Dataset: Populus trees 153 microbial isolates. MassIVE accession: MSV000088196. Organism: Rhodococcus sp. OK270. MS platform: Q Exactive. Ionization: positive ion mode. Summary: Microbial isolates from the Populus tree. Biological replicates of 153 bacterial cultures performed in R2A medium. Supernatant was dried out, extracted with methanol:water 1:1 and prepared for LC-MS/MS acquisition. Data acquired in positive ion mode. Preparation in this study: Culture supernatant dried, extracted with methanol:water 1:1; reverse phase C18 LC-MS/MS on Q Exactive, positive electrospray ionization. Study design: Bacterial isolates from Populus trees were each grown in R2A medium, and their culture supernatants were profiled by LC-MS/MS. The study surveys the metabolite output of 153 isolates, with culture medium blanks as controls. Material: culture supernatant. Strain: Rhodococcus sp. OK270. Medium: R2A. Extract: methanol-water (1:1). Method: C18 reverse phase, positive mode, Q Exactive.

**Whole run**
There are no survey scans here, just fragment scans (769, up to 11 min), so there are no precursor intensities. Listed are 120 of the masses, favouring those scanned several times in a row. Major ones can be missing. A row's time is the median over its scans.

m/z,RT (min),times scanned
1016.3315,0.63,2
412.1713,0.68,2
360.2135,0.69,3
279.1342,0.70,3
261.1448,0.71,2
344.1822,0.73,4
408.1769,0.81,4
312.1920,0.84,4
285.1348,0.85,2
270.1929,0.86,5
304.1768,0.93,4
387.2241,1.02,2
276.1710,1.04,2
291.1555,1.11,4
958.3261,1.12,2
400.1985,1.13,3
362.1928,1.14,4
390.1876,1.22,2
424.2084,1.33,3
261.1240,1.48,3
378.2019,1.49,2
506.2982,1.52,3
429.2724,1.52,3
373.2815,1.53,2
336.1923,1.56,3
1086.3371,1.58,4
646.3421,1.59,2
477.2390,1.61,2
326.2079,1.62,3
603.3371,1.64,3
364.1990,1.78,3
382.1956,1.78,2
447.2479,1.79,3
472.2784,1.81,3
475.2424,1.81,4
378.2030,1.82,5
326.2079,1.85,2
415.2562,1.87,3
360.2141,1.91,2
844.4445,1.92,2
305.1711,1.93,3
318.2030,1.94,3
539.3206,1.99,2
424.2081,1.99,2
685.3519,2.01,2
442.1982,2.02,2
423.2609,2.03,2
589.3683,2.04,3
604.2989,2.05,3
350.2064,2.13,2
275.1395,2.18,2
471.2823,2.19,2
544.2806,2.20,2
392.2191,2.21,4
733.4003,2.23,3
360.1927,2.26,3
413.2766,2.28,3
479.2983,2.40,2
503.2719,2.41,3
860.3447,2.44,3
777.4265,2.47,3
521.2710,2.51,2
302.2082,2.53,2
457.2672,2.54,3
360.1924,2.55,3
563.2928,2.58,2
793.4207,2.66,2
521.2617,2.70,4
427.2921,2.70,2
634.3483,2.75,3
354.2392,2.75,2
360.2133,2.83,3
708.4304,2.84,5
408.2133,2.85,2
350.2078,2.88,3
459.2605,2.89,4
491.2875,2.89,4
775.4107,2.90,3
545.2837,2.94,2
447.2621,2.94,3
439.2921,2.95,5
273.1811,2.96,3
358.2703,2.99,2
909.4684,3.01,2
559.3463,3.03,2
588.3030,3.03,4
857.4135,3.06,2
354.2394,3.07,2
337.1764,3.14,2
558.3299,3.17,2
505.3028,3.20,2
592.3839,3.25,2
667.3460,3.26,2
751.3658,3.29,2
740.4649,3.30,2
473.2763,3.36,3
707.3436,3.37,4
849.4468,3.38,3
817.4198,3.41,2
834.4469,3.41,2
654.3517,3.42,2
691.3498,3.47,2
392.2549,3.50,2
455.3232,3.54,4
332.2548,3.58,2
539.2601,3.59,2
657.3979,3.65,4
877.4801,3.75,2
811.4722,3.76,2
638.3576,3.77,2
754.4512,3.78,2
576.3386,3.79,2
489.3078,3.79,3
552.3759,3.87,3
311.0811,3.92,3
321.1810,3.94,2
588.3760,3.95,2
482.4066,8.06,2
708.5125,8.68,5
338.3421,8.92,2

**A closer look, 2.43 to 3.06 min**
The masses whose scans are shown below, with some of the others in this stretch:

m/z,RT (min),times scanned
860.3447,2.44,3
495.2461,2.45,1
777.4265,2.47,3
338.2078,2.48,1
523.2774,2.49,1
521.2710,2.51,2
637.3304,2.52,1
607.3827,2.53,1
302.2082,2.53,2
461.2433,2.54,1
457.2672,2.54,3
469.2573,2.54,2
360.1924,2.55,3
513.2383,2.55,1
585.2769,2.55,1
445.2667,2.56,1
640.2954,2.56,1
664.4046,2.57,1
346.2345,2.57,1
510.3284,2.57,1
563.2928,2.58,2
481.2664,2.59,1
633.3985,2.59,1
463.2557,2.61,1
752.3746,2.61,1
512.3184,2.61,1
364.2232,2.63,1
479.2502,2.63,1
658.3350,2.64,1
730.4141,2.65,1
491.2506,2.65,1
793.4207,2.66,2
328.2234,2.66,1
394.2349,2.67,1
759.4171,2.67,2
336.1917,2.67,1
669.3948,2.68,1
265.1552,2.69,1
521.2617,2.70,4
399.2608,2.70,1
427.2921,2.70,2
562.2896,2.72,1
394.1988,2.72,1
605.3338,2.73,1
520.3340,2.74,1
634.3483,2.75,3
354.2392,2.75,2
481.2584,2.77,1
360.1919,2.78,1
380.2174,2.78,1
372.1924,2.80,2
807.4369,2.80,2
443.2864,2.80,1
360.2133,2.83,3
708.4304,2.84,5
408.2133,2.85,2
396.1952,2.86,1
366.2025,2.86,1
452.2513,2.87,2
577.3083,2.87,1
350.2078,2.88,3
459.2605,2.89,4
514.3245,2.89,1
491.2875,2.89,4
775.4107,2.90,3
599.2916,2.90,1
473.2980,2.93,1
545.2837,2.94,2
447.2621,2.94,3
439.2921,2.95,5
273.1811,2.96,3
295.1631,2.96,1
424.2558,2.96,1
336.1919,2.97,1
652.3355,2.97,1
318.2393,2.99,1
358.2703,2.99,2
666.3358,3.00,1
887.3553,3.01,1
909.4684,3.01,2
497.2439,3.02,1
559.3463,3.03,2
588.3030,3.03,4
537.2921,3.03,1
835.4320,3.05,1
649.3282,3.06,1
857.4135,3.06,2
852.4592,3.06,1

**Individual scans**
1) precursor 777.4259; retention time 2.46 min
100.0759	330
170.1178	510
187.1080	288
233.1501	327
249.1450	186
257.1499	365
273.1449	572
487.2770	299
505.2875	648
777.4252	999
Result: By mass alone: 170.1178 C9H16NO2+, 100.0759 C5H10NO+. Formula: undetermined. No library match.

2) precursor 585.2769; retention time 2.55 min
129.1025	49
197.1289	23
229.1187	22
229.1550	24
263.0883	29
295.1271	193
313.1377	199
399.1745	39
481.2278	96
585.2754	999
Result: Candidate ion formulas, none certain: C26H41N4O11+, score 0.48. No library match.

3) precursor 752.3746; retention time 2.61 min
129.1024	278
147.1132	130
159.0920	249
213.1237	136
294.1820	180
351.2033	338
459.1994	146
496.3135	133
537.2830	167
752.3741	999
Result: By mass alone: 159.0920 C10H11N2+, 147.1132 C6H15N2O2+. Possible markers: 159.0920 (tryptophan immonium). Formula: undetermined. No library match.

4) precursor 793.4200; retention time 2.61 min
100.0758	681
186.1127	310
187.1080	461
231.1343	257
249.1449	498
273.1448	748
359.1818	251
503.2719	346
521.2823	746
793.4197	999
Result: By mass alone: 100.0758 C5H10NO+. Formula: undetermined. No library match.

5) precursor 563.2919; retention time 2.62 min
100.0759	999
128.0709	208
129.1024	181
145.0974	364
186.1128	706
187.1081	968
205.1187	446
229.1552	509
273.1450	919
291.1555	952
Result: Best ion formula, uncertain: C24H44N5O8S+. What was isolated is the M+1 isotope of that ion.

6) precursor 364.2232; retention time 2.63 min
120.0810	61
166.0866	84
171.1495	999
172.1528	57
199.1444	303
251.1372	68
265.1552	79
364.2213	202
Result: [M+H]+ of C19H29N3O4; probably Val-Val-Phe, CC(C)C(N)C(=O)NC(C(=O)NC(Cc1ccccc1)C(=O)O)C(C)C or a near isomer. Class: Polypeptides.
Peaks: 166.0866: C9H12NO2+; 171.1495: C9H19N2O+; 199.1444: C10H19N2O2+; 265.1552: C14H21N2O3+ (C5H9NO lost); 364.2213: precursor

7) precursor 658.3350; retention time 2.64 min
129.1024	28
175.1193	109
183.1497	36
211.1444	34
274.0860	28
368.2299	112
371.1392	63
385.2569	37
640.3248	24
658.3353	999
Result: Mass differences fit H2O to 640.3248. Formula: undetermined. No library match.

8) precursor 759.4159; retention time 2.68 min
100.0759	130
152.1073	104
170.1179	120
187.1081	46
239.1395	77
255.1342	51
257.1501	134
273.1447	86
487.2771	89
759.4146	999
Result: By mass alone: 170.1179 C9H16NO2+, 152.1073 C9H14NO+, 100.0759 C5H10NO+. Formula: undetermined. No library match.

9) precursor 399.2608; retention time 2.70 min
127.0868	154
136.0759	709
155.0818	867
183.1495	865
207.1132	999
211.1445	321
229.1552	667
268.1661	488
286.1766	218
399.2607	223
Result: Likely formula C19H34N4O5 ([M+H]+, ion C19H35N4O5+). Class: Polypeptides.
Peaks: 127.0868: C6H11N2O+; 136.0759: C8H10NO+; 155.0818: C7H11N2O2+; 183.1495: C10H19N2O+; 207.1132: C11H15N2O2+; 211.1445: C11H19N2O2+; 229.1552: C11H21N2O3+; 268.1661: C13H22N3O3+; 286.1766: C13H24N3O4+; 399.2607: precursor

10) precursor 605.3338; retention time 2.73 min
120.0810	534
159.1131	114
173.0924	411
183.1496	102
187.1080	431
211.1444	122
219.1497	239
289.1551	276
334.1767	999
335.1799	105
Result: By mass alone: 173.0924 C7H13N2O3+, 159.1131 C7H15N2O2+. Candidate ion formulas, none certain: C34H45N4O6+, score 0.13. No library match.

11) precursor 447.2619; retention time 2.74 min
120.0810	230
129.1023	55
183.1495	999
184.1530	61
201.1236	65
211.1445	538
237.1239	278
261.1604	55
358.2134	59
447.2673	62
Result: Best ion formula, uncertain: C23H35N4O5+. A better scan would help confirm this.
Peaks: 183.1495: C10H19N2O+; 201.1236: C9H17N2O3+; 211.1445: C11H19N2O2+; 237.1239: C12H17N2O3+; 261.1604: C15H21N2O2+; 358.2134: C20H28N3O3+ (C3H7NO2 lost)

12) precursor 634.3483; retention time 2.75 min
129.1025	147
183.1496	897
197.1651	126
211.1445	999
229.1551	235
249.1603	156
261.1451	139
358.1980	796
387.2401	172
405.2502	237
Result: Likely formula C31H47N5O9 ([M+H]+, ion C31H48N5O9+). Class: Polypeptides.
Peaks: 183.1496: C10H19N2O+; 197.1651: C11H21N2O+; 211.1445: C11H19N2O2+; 229.1551: C11H21N2O3+; 249.1603: C14H21N2O2+; 261.1451: C11H21N2O5+; 358.1980: C16H28N3O6+; 387.2401: C21H31N4O3+

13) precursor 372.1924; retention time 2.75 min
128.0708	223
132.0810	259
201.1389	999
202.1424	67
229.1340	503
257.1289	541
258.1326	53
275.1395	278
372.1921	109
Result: Likely formula C20H25N3O4 ([M+H]+, ion C20H26N3O4+). Class: Carboxylic acids and derivatives.
Peaks: 128.0708: C6H10NO2+; 132.0810: C9H10N+; 201.1389: C13H17N2+; 229.1340: C14H17N2O+; 257.1289: C15H17N2O2+; 275.1395: C15H19N2O3+ (C5H7NO lost); 372.1921: precursor

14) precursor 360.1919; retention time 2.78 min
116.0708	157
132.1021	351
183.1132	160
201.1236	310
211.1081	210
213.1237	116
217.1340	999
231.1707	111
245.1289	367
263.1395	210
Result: [M+H]+ of C19H25N3O4; a weak lead is Pro-Phe-Pro, O=C(NC(Cc1ccccc1)C(=O)N1CCCC1C(=O)O)C1CCCN1 or something close to it. Class: Polypeptides.
Peaks: 116.0708: C5H10NO2+; 132.1021: C6H14NO2+; 183.1132: C9H15N2O2+; 201.1236: C9H17N2O3+; 211.1081: C10H15N2O3+; 213.1237: C10H17N2O3+; 217.1340: C13H17N2O+; 245.1289: C14H17N2O2+; 263.1395: C14H19N2O3+ (C5H7NO lost)
Chance of each structure for C19H25N3O4 [M+H]+: 0.28 Pro-Phe-Pro, O=C(NC(Cc1ccccc1)C(=O)N1CCCC1C(=O)O)C1CCCN1; 0.22 Phe-Pro-Pro, NC(Cc1ccccc1)C(=O)N1CCCC1C(=O)N1CCCC1C(=O)O; 0.50 something else

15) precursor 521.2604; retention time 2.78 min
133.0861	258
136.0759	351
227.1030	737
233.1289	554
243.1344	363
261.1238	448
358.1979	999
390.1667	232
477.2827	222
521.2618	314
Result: Likely formula C25H36N4O8 ([M+H]+, ion C25H37N4O8+).
Peaks: 133.0861: C6H13O3+; 136.0759: C8H10NO+; 227.1030: C10H15N2O4+; 233.1289: C13H17N2O2+; 243.1344: C11H19N2O4+; 261.1238: C14H17N2O3+; 358.1979: C16H28N3O6+; 390.1667: C19H24N3O6+; 521.2618: precursor

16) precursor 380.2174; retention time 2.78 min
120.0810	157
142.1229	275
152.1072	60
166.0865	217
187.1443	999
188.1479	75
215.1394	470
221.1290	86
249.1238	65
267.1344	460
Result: [M+H]+ of C19H29N3O5; a weak lead is Leu-Thr-Phe, CC(C)CC(N)C(=O)NC(C(=O)NC(Cc1ccccc1)C(=O)O)C(C)O or something close to it. Class: Polypeptides.
Peaks: 142.1229: C8H16NO+; 152.1072: C9H14NO+; 166.0865: C9H12NO2+; 187.1443: C9H19N2O2+; 215.1394: C10H19N2O3+; 221.1290: C12H17N2O2+; 249.1238: C13H17N2O3+; 267.1344: C13H19N2O4+

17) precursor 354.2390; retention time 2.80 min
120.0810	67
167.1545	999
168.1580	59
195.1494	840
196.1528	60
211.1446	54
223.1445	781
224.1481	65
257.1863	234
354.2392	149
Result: Likely formula C18H31N3O4 ([M+H]+, ion C18H32N3O4+). Class: Carboxylic acids and derivatives.
Peaks: 167.1545: C10H19N2+; 195.1494: C11H19N2O+; 211.1446: C11H19N2O2+; 223.1445: C12H19N2O2+; 257.1863: C13H25N2O3+ (C5H7NO lost); 354.2392: precursor

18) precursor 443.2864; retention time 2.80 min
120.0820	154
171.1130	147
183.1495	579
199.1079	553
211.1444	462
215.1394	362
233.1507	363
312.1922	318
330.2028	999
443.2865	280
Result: Likely formula C21H38N4O6 ([M+H]+, ion C21H39N4O6+). Class: Polypeptides.
Peaks: 171.1130: C8H15N2O2+; 183.1495: C10H19N2O+; 199.1079: C9H15N2O3+; 211.1444: C11H19N2O2+; 215.1394: C10H19N2O3+; 233.1507: C10H21N2O4+; 312.1922: C15H26N3O4+; 330.2028: C15H28N3O5+; 443.2865: precursor

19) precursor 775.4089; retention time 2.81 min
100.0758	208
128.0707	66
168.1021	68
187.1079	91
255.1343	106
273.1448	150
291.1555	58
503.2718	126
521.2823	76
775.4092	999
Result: By mass alone: 128.0707 C6H10NO2+, 100.0758 C5H10NO+. Formula: undetermined. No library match.

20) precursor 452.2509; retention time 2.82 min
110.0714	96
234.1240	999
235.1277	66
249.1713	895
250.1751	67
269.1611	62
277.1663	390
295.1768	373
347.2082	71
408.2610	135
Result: Best ion formula, uncertain: C21H34N5O6+.
Peaks: 110.0714: C5H8N3+; 234.1240: C12H16N3O2+; 249.1713: C13H21N4O+; 269.1611: C12H21N4O3+; 277.1663: C14H21N4O2+; 295.1768: C14H23N4O3+; 347.2082: C18H27N4O3+; 408.2610: C20H34N5O4+ (CO2 lost)

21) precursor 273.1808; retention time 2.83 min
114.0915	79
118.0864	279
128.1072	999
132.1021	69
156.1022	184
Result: Likely formula C13H24N2O4 ([M+H]+, ion C13H25N2O4+). Class: Carboxylic acids and derivatives.
Peaks: 114.0915: C6H12NO+; 118.0864: C5H12NO2+; 128.1072: C7H14NO+; 132.1021: C6H14NO2+; 156.1022: C8H14NO2+

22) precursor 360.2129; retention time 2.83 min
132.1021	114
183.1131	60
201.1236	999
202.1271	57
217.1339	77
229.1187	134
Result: Likely formula C16H29N3O6 ([M+H]+, ion C16H30N3O6+).
Peaks: 132.1021: C6H14NO2+; 183.1131: C9H15N2O2+; 201.1236: C9H17N2O3+; 217.1339: C13H17N2O+; 229.1187: C10H17N2O4+

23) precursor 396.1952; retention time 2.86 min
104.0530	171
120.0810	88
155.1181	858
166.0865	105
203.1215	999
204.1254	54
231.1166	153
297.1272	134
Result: [M+H]+ of C19H29N3O4S; probably Val-Met-Phe, CSCCC(NC(=O)C(N)C(C)C)C(=O)NC(Cc1ccccc1)C(=O)O or a near isomer. Class: Polypeptides.
Peaks: 104.0530: C4H10NS+; 155.1181: C8H15N2O+; 166.0865: C9H12NO2+; 203.1215: C9H19N2OS+; 297.1272: C14H21N2O3S+ (C5H9NO lost)

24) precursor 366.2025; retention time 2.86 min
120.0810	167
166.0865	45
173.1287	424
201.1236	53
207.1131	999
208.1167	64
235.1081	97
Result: Likely formula C18H27N3O5 ([M+H]+, ion C18H28N3O5+). Class: Polypeptides. A better scan would help confirm this.
Peaks: 166.0865: C9H12NO2+; 173.1287: C8H17N2O2+; 201.1236: C9H17N2O3+; 207.1131: C11H15N2O2+; 235.1081: C12H15N2O3+
Chance of each structure for C18H27N3O5 [M+H]+: 0.18 Ser-Phe-Leu, CC(C)CC(NC(=O)C(Cc1ccccc1)NC(=O)C(N)CO)C(=O)O; 0.12 Ser-Phe-Ile, CCC(C)C(NC(=O)C(Cc1ccccc1)NC(=O)C(N)CO)C(=O)O; 0.70 something else

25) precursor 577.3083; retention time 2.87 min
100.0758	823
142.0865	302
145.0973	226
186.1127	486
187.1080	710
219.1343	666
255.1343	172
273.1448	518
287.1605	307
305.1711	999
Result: By mass alone: 145.0973 C6H13N2O2+, 142.0865 C7H12NO2+, 100.0758 C5H10NO+. Candidate ion formulas, none certain: C25H45N4O11+, score 0.41. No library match.

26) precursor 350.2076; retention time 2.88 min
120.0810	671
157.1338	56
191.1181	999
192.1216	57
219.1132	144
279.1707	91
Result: Likely formula C18H27N3O4 ([M+H]+, ion C18H28N3O4+).
Peaks: 157.1338: C8H17N2O+; 191.1181: C11H15N2O+; 219.1132: C12H15N2O2+; 279.1707: C15H23N2O3+ (C3H5NO lost)
Chance of each structure for C18H27N3O4 [M+H]+: 0.16 Ala-Phe-Leu, CC(C)CC(NC(=O)C(Cc1ccccc1)NC(=O)C(C)N)C(=O)O; 0.12 Ala-Phe-Ile, CCC(C)C(NC(=O)C(Cc1ccccc1)NC(=O)C(C)N)C(=O)O; 0.72 something else

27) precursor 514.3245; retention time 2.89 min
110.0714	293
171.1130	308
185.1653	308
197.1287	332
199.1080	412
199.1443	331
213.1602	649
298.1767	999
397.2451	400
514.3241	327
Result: Likely formula C24H43N5O7 ([M+H]+, ion C24H44N5O7+). Class: Polypeptides.
Peaks: 110.0714: C5H8N3+; 171.1130: C8H15N2O2+; 185.1653: C10H21N2O+; 197.1287: C10H17N2O2+; 199.1080: C9H15N2O3+; 199.1443: C10H19N2O2+; 213.1602: C11H21N2O2+; 298.1767: C14H24N3O4+; 397.2451: C19H33N4O5+; 514.3241: precursor

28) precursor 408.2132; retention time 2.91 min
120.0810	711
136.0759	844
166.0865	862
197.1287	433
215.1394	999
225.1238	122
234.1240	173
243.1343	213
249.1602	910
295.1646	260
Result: [M+H]+ of C20H29N3O6; a weak lead is Glu-Leu-Phe, CC(C)CC(NC(=O)C(N)CCC(=O)O)C(=O)NC(Cc1ccccc1)C(=O)O or something close to it. Class: Polypeptides.
Peaks: 136.0759: C8H10NO+; 166.0865: C9H12NO2+; 197.1287: C10H17N2O2+; 215.1394: C10H19N2O3+; 225.1238: C11H17N2O3+; 234.1240: C12H16N3O2+; 243.1343: C11H19N2O4+; 249.1602: C14H21N2O2+; 295.1646: C15H23N2O4+
Chance of each structure for C20H29N3O6 [M+H]+: 0.27 Glu-Leu-Phe, CC(C)CC(NC(=O)C(N)CCC(=O)O)C(=O)NC(Cc1ccccc1)C(=O)O; 0.73 something else

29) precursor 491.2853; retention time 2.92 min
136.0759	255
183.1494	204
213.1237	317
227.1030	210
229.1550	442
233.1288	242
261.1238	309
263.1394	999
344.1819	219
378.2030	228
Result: Likely formula C25H38N4O6 ([M+H]+, ion C25H39N4O6+). A better scan would help confirm this.
Peaks: 136.0759: C8H10NO+; 183.1494: C10H19N2O+; 213.1237: C10H17N2O3+; 227.1030: C10H15N2O4+; 229.1550: C11H21N2O3+; 233.1288: C13H17N2O2+; 261.1238: C14H17N2O3+; 263.1394: C14H19N2O3+; 344.1819: C15H26N3O6+; 378.2030: C19H28N3O5+
Chance of each structure for C25H38N4O6 [M+H]+: 0.09 CCC(C)C(N)C(=O)N1CCCC1C(=O)NC(Cc1ccc(O)cc1)C(=O)NC(C(=O)O)C(C)C (in silico); 0.07 CC(C)CC(N)C(=O)N1CCCC1C(=O)NC(Cc1ccc(O)cc1)C(=O)NC(C(=O)O)C(C)C (in silico); 0.84 something else

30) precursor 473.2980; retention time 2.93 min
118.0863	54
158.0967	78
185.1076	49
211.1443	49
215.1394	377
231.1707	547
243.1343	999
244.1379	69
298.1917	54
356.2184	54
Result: Likely formula C22H40N4O7 ([M+H]+, ion C22H41N4O7+).
Peaks: 118.0863: C5H12NO2+; 158.0967: C11H12N+; 185.1076: C12H13N2+; 211.1443: C11H19N2O2+; 215.1394: C10H19N2O3+; 231.1707: C11H23N2O3+; 243.1343: C11H19N2O4+; 356.2184: C17H30N3O5+

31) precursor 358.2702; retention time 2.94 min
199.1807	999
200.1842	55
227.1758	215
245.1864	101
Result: Likely formula C18H35N3O4 ([M+H]+, ion C18H36N3O4+).
Peaks: 199.1807: C11H23N2O+; 227.1758: C12H23N2O2+; 245.1864: C12H25N2O3+
Chance of each structure for C18H35N3O4 [M+H]+: 0.17 Leu-leu-leu, CC(C)CC(N)C(=O)NC(CC(C)C)C(=O)NC(CC(C)C)C(=O)O; 0.03 Ile-Ile-Ile, CCC(C)C(N)C(=O)NC(C(=O)NC(C(=O)O)C(C)CC)C(C)CC; 0.80 something else

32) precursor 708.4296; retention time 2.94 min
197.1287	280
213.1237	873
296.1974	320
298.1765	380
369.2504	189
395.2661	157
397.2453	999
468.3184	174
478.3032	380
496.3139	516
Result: [M+H]+ of C34H57N7O9; probably CC(C)C(NC(=O)C(NC(=O)C1CCCN1C(=O)C(N)C(C)O)C(C)C)C(=O)NC(C(=O)N1CCCC1C(=O)N1CCCC1C(=O)O)C(C)C or a near isomer. Class: Polypeptides.
Peaks: 197.1287: C10H17N2O2+; 213.1237: C10H17N2O3+; 296.1974: C15H26N3O3+; 298.1765: C14H24N3O4+; 369.2504: C18H33N4O4+; 395.2661: C20H35N4O4+; 397.2453: C19H33N4O5+; 496.3139: C24H42N5O6+

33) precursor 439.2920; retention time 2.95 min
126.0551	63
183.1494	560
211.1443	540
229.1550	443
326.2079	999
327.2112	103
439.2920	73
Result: Likely formula C22H38N4O5 ([M+H]+, ion C22H39N4O5+). Class: Polypeptides.
Peaks: 126.0551: C6H8NO2+; 183.1494: C10H19N2O+; 211.1443: C11H19N2O2+; 229.1550: C11H21N2O3+; 326.2079: C16H28N3O4+; 439.2920: precursor
Chance of each structure for C22H38N4O5 [M+H]+: 0.09 CC(C)CC(N)C(=O)N1CCCC1C(=O)N1CCCC1C(=O)NC(CC(C)C)C(=O)O; 0.07 CCC(C)C(N)C(=O)N1CCCC1C(=O)N1CCCC1C(=O)NC(CC(C)C)C(=O)O (in silico); 0.04 CCC(C)C(NC(=O)C1CCCN1C(=O)C1CCCN1C(=O)C(N)CC(C)C)C(=O)O (in silico); 0.04 CCC(C)C(N)C(=O)N1CCCC1C(=O)N1CCCC1C(=O)NC(C(=O)O)C(C)CC (in silico); 0.76 something else

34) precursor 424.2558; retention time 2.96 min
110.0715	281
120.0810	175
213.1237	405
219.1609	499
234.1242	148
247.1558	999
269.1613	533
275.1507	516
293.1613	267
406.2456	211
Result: Likely formula C20H33N5O5 ([M+H]+, ion C20H34N5O5+). Class: Polypeptides.
Peaks: 110.0715: C5H8N3+; 213.1237: C10H17N2O3+; 219.1609: C12H19N4+; 234.1242: C12H16N3O2+; 247.1558: C13H19N4O+; 269.1613: C12H21N4O3+; 275.1507: C14H19N4O2+; 293.1613: C14H21N4O3+; 406.2456: C20H32N5O4+ (H2O lost)

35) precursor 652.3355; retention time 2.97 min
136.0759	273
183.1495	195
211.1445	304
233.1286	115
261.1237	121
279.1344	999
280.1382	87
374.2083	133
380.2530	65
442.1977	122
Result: [M+H]+ of C34H45N5O8; a weak lead is CC(C)CC(N)C(=O)N1CCCC1C(=O)NC(Cc1ccc(O)cc1)C(=O)N1CCCC1C(=O)NC(Cc1ccc(O)cc1)C(=O)O or something close to it.
Peaks: 136.0759: C8H10NO+; 183.1495: C10H19N2O+; 211.1445: C11H19N2O2+; 233.1286: C13H17N2O2+; 261.1237: C14H17N2O3+; 279.1344: C14H19N2O4+; 374.2083: C20H28N3O4+; 442.1977: C23H28N3O6+
Chance of each structure for C34H45N5O8 [M+H]+: 0.24 CC(C)CC(N)C(=O)N1CCCC1C(=O)NC(Cc1ccc(O)cc1)C(=O)N1CCCC1C(=O)NC(Cc1ccc(O)cc1)C(=O)O; 0.04 CCC(C)C(N)C(=O)N1CCCC1C(=O)NC(Cc1ccc(O)cc1)C(=O)N1CCCC1C(=O)NC(Cc1ccc(O)cc1)C(=O)O (in silico); 0.72 something else

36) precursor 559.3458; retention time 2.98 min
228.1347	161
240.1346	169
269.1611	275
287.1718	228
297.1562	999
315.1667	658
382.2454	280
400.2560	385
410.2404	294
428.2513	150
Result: Likely formula C25H46N6O8 ([M+H]+, ion C25H47N6O8+). Class: Carboxylic acids and derivatives.
Peaks: 228.1347: C10H18N3O3+; 240.1346: C11H18N3O3+; 269.1611: C12H21N4O3+; 287.1718: C12H23N4O4+; 297.1562: C13H21N4O4+; 315.1667: C13H23N4O5+; 400.2560: C18H34N5O5+; 410.2404: C19H32N5O5+; 428.2513: C19H34N5O6+

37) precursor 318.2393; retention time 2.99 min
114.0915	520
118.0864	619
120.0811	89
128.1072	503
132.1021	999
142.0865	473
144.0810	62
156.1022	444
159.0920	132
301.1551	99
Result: Likely formula C15H28N2O4 ([M+NH4]+, ion C15H32N3O4+). A better scan would help confirm this.
Peaks: 114.0915: C6H12NO+; 118.0864: C5H12NO2+; 128.1072: C7H14NO+; 132.1021: C6H14NO2+; 142.0865: C7H12NO2+; 144.0810: C10H10N+; 156.1022: C8H14NO2+; 159.0920: C10H11N2+

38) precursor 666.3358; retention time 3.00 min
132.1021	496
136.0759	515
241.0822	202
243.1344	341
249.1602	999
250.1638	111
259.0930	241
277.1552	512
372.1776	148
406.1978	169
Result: Likely formula C31H47N5O11 ([M+H]+, ion C31H48N5O11+). Class: Polypeptides.
Peaks: 132.1021: C6H14NO2+; 136.0759: C8H10NO+; 241.0822: C10H13N2O5+; 243.1344: C11H19N2O4+; 249.1602: C14H21N2O2+; 259.0930: C10H15N2O6+; 277.1552: C15H21N2O3+; 372.1776: C16H26N3O7+; 406.1978: C20H28N3O6+

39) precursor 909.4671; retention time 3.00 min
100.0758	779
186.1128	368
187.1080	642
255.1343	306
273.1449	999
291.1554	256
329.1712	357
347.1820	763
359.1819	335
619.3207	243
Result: By mass alone: 100.0758 C5H10NO+. Formula: undetermined. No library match.

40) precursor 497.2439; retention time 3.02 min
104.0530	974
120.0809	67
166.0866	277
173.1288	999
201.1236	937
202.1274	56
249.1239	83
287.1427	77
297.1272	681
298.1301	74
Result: Likely formula C23H36N4O6S ([M+H]+, ion C23H37N4O6S+).
Peaks: 104.0530: C4H10NS+; 166.0866: C9H12NO2+; 173.1288: C8H17N2O2+; 201.1236: C9H17N2O3+; 249.1239: C13H17N2O3+; 297.1272: C14H21N2O3S+

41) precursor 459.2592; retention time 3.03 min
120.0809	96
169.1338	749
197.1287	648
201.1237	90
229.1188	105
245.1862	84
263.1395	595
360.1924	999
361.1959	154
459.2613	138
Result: Likely formula C24H34N4O5 ([M+H]+, ion C24H35N4O5+). Class: Polypeptides.
Peaks: 169.1338: C9H17N2O+; 197.1287: C10H17N2O2+; 201.1237: C9H17N2O3+; 229.1188: C10H17N2O4+; 245.1862: C12H25N2O3+; 263.1395: C14H19N2O3+; 360.1924: C19H26N3O4+ (C5H9NO lost); 459.2613: precursor
Chance of each structure for C24H34N4O5 [M+H]+: 0.23 CC(C)C(N)C(=O)N1CCCC1C(=O)N1CCCC1C(=O)NC(Cc1ccccc1)C(=O)O (in silico); 0.77 something else

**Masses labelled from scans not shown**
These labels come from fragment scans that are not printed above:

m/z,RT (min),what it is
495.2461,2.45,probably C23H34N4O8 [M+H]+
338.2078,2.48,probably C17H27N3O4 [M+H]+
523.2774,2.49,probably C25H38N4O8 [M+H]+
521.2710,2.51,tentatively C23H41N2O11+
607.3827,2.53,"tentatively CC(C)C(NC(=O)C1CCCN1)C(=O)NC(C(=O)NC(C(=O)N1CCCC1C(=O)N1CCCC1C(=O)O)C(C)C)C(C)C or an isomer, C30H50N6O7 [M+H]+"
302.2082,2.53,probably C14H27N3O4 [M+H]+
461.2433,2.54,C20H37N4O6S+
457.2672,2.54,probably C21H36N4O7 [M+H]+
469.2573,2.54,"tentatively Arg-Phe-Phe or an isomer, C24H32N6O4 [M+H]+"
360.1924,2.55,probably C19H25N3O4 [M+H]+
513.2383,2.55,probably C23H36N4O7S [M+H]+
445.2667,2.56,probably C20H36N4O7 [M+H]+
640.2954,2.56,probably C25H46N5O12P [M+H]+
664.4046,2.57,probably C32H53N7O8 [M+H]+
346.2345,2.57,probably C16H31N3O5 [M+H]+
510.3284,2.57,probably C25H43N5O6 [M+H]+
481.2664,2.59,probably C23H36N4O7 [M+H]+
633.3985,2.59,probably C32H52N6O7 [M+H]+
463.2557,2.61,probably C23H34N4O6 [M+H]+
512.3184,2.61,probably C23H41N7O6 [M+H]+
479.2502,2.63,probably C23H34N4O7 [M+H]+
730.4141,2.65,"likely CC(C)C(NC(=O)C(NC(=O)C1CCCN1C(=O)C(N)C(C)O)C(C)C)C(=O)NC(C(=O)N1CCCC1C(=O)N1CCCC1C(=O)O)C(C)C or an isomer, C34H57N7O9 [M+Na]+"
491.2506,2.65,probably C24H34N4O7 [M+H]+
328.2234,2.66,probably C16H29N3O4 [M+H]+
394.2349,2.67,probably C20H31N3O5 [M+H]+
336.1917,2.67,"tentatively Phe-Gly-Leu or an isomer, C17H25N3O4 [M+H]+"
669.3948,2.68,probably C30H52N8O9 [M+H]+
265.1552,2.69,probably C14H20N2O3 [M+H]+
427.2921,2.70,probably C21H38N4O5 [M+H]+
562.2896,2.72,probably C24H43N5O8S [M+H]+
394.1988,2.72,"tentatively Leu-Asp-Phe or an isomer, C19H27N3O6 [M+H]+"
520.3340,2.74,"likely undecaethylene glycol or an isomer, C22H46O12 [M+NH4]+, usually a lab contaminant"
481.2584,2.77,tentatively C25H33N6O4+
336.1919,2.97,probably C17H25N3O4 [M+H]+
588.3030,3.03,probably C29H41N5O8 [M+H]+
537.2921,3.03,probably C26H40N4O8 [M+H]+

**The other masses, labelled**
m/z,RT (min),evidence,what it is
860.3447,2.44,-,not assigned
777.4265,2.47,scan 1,not assigned
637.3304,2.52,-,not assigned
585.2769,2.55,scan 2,not assigned
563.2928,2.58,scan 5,perhaps an isotope peak of C24H44N5O8S+
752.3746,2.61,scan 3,not assigned
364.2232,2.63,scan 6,"likely Val-Val-Phe or an isomer, C19H29N3O4 [M+H]+"
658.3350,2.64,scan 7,not assigned
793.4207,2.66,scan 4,not assigned
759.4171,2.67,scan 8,not assigned
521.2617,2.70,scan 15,probably C25H36N4O8 [M+H]+
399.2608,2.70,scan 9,probably C19H34N4O5 [M+H]+
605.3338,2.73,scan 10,not assigned
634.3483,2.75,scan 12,probably C31H47N5O9 [M+H]+
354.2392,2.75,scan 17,probably C18H31N3O4 [M+H]+
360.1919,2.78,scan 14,"tentatively Pro-Phe-Pro or an isomer, C19H25N3O4 [M+H]+"
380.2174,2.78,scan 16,"tentatively Leu-Thr-Phe or an isomer, C19H29N3O5 [M+H]+"
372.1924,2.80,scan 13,probably C20H25N3O4 [M+H]+
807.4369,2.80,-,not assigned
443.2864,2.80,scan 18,probably C21H38N4O6 [M+H]+
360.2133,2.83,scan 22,probably C16H29N3O6 [M+H]+
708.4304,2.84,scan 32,"likely CC(C)C(NC(=O)C(NC(=O)C1CCCN1C(=O)C(N)C(C)O)C(C)C)C(=O)NC(C(=O)N1CCCC1C(=O)N1CCCC1C(=O)O)C(C)C or an isomer, C34H57N7O9 [M+H]+"
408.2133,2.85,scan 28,"tentatively Glu-Leu-Phe or an isomer, C20H29N3O6 [M+H]+"
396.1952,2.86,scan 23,"likely Val-Met-Phe or an isomer, C19H29N3O4S [M+H]+"
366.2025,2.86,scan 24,probably C18H27N3O5 [M+H]+
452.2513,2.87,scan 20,tentatively C21H34N5O6+
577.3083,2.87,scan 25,not assigned
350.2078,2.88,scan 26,probably C18H27N3O4 [M+H]+
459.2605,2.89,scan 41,probably C24H34N4O5 [M+H]+
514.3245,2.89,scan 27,probably C24H43N5O7 [M+H]+
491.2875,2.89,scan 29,probably C25H38N4O6 [M+H]+
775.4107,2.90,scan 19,not assigned
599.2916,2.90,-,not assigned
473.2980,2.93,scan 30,probably C22H40N4O7 [M+H]+
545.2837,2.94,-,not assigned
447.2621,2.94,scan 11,tentatively C23H35N4O5+
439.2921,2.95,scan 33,probably C22H38N4O5 [M+H]+
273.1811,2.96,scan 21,probably C13H24N2O4 [M+H]+
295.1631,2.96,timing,probably [M+Na]+ of the molecule that gives 273.1811 (C13H24N2O4)
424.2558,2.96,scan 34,probably C20H33N5O5 [M+H]+
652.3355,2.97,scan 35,"tentatively CC(C)CC(N)C(=O)N1CCCC1C(=O)NC(Cc1ccc(O)cc1)C(=O)N1CCCC1C(=O)NC(Cc1ccc(O)cc1)C(=O)O or an isomer, C34H45N5O8 [M+H]+"
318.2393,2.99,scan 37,probably C15H28N2O4 [M+NH4]+
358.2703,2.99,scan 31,probably C18H35N3O4 [M+H]+
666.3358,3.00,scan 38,probably C31H47N5O11 [M+H]+
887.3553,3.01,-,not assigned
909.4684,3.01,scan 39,not assigned
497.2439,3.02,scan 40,probably C23H36N4O6S [M+H]+
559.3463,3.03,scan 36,probably C25H46N6O8 [M+H]+
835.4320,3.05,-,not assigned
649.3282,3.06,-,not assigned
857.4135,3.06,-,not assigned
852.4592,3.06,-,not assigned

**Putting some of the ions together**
- At 2.96 min, 2 masses probably come from one molecule, C13H24N2O4: 273.1811 [M+H]+ and 295.1631 [M+Na]+.